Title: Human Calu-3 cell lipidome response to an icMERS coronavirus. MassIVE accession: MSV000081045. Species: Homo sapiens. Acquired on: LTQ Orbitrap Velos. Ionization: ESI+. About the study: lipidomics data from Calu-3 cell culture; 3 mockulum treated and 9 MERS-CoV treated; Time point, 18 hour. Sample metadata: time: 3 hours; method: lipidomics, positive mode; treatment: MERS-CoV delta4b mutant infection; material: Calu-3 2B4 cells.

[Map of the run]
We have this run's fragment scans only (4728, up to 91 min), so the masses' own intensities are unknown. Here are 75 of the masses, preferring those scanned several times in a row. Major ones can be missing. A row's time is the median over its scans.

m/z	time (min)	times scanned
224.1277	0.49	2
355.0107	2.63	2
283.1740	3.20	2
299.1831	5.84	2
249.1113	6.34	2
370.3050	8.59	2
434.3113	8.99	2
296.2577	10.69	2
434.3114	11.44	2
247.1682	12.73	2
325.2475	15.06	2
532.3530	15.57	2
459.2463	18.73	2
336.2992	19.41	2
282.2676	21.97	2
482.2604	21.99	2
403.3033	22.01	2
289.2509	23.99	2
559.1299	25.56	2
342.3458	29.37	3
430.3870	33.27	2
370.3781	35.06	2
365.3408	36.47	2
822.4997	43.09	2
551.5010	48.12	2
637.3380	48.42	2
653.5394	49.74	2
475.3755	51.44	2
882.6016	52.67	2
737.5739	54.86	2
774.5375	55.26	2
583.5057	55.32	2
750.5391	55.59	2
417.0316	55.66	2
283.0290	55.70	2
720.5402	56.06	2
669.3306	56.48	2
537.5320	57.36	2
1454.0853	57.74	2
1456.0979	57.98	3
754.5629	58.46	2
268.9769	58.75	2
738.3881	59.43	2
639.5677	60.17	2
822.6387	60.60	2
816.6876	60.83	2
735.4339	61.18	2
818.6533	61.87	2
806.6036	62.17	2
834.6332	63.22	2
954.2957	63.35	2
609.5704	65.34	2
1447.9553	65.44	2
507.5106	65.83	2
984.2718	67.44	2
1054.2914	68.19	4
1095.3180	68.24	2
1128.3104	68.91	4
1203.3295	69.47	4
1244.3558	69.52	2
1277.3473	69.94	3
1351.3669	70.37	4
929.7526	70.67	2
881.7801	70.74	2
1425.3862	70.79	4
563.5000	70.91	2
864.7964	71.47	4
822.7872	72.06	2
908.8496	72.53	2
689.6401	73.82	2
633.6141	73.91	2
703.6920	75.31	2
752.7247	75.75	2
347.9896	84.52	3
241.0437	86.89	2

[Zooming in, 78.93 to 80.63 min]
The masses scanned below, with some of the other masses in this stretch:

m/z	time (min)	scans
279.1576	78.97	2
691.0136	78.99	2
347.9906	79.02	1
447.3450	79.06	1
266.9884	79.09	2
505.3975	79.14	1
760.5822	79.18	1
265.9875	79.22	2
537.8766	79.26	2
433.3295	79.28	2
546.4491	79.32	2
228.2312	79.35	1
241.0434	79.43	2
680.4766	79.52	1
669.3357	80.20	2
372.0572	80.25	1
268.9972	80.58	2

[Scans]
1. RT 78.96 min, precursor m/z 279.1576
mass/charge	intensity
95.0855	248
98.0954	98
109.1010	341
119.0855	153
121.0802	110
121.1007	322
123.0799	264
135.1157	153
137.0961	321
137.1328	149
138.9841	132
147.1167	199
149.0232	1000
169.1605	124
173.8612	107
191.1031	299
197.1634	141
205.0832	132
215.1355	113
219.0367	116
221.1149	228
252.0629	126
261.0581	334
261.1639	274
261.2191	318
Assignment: Neutral losses: C5H8O4 to 147.1167. Fragments with one fitting formula: 147.1167 C11H15+, 137.0961 C9H13O+, 121.1007 C9H13+, 109.1010 C8H13+, 95.0855 C7H11+.

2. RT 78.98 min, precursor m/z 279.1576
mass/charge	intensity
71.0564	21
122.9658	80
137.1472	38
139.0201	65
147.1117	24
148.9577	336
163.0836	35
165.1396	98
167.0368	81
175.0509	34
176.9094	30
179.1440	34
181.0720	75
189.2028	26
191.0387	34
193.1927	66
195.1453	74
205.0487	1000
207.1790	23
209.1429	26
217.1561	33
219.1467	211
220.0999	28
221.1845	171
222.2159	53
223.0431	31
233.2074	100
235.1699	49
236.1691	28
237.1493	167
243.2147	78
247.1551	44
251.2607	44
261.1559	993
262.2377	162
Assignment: Composition C16H23O4+; not identified further. A better scan would help confirm this. Some main peaks are unassigned, so the spectrum may be mixed.

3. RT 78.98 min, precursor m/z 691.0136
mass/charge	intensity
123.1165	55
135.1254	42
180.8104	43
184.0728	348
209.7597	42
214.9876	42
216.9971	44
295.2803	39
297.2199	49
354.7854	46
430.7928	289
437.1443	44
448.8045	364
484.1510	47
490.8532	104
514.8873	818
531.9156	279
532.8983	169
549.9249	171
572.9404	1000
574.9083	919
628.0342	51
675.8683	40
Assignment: Reads as inorganic or metal-containing ion. Estimated probability 0.80.

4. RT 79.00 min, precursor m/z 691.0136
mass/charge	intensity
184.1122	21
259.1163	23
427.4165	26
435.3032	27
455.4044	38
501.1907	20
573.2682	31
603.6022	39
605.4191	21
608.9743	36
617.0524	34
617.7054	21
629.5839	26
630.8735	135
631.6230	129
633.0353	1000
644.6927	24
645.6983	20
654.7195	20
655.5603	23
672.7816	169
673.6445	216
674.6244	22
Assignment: Reads as inorganic or metal-containing ion. A better scan would help confirm this. Estimated probability 0.78.

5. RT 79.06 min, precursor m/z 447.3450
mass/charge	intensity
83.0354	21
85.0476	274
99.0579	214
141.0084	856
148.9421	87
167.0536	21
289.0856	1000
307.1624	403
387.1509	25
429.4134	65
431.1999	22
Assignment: Best ion formula, uncertain: C28H47O4+. A better scan would help confirm this. Some main peaks are unassigned, so the spectrum may be mixed.

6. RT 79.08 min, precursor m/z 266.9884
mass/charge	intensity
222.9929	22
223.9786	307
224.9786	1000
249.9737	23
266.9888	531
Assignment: Reads as inorganic or metal-containing ion. Estimated probability 0.80.

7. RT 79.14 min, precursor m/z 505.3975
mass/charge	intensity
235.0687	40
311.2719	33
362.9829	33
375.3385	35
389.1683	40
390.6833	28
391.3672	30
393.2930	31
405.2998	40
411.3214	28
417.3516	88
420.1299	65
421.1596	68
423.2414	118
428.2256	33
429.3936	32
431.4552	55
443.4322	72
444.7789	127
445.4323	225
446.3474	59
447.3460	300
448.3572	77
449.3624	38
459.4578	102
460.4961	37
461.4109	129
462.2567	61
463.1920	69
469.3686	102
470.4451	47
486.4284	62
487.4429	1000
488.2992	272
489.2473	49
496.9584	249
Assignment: Neutral losses: CO2 to 461.4109. Best ion formula, uncertain: C30H53N2O4+. A better scan would help confirm this.

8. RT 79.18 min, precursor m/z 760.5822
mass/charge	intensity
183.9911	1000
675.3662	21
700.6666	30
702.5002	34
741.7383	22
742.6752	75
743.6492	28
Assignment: Best ion formula, uncertain: C42H83NO8P+. A better scan would help confirm this. Estimated probability 0.88.

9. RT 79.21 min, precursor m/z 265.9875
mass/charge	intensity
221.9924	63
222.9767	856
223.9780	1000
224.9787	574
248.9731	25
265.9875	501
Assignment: Reads as inorganic or metal-containing ion. Estimated probability 0.80.

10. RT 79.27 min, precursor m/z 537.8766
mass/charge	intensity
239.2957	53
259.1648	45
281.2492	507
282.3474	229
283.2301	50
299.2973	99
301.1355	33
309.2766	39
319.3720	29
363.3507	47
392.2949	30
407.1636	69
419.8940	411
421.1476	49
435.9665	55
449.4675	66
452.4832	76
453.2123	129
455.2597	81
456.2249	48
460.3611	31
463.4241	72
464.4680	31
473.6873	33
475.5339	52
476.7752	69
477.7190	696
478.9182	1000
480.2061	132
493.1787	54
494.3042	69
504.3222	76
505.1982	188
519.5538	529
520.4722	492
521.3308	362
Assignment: Reads as inorganic or metal-containing ion. A better scan would help confirm this. Estimated probability 0.78.

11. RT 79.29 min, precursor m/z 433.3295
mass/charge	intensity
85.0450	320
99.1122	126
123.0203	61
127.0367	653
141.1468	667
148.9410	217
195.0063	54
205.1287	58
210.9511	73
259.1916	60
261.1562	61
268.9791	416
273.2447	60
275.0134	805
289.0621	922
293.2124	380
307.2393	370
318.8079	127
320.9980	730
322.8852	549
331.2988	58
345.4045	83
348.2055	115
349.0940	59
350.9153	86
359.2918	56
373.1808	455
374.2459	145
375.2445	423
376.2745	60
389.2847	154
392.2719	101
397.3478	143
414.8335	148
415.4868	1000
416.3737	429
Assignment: Best ion formula, uncertain: C27H45O4+. Some main peaks are unassigned, so the spectrum may be mixed.

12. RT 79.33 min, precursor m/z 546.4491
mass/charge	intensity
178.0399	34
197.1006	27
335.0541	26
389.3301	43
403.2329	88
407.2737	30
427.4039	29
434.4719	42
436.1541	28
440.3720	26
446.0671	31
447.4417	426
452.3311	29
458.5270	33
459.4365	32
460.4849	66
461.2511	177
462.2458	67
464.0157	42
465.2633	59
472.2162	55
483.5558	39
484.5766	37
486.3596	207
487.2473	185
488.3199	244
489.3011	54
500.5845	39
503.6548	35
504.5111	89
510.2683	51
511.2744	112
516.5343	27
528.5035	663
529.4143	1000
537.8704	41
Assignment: Best ion formula, uncertain: C34H60NO4+.

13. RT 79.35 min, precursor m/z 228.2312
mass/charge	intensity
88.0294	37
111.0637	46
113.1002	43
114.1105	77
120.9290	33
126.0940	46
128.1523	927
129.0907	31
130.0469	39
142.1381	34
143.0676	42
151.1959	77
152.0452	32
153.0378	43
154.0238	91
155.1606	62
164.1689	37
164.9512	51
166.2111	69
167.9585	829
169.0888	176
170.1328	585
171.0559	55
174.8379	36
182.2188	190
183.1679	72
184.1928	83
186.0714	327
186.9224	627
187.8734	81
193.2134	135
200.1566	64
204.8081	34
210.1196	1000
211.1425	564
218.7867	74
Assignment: Best ion formula, uncertain: C14H30NO+. Some main peaks are unassigned, so the spectrum may be mixed.

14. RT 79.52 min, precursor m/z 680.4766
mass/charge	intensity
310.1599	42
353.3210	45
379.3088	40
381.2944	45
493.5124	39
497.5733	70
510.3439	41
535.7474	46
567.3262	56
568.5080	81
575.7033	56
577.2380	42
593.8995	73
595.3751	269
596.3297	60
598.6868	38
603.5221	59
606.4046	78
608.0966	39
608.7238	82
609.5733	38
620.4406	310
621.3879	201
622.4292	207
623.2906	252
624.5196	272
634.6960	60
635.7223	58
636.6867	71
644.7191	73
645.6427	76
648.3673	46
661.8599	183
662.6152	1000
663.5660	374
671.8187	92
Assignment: Best ion formula, uncertain: C42H67NO4P+. This ion alone may not settle the call.

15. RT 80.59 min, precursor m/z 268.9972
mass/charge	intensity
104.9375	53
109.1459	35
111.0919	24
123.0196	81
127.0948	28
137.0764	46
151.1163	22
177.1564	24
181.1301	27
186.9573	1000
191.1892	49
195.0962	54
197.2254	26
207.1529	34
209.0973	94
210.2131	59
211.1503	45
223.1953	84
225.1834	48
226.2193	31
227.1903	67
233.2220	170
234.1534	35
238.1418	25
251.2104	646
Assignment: Reads as salt cluster ion (C6H9O6Na4+). A better scan would help confirm this. Estimated probability 0.95.

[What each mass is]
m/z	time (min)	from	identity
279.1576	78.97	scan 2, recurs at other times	probably C16H23O4+ (the spectrum may be mixed) (perhaps background, or a peak's tail)
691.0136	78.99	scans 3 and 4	probably an inorganic or metal-containing ion
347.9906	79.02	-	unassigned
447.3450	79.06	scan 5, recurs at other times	tentatively C28H47O4+ (the spectrum may be mixed) (perhaps background, or a peak's tail)
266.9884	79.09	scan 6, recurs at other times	probably an inorganic or metal-containing ion (perhaps background, or a peak's tail)
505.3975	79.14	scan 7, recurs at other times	tentatively C30H53N2O4+ (perhaps background, or a peak's tail)
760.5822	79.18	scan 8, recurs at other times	tentatively C42H83NO8P+ (perhaps background, or a peak's tail)
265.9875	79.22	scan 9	probably an inorganic or metal-containing ion
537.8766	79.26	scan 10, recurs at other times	probably an inorganic or metal-containing ion (perhaps background, or a peak's tail)
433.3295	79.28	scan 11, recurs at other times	tentatively C27H45O4+ (the spectrum may be mixed) (perhaps background, or a peak's tail)
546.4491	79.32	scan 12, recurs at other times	tentatively C34H60NO4+ (perhaps background, or a peak's tail)
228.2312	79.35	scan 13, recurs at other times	tentatively C14H30NO+ (the spectrum may be mixed) (perhaps background, or a peak's tail)
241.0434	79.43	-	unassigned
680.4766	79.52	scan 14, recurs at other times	tentatively C42H67NO4P+ (perhaps background, or a peak's tail)
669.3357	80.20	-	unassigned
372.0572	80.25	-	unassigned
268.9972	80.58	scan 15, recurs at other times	probably a salt cluster ion (perhaps background, or a peak's tail)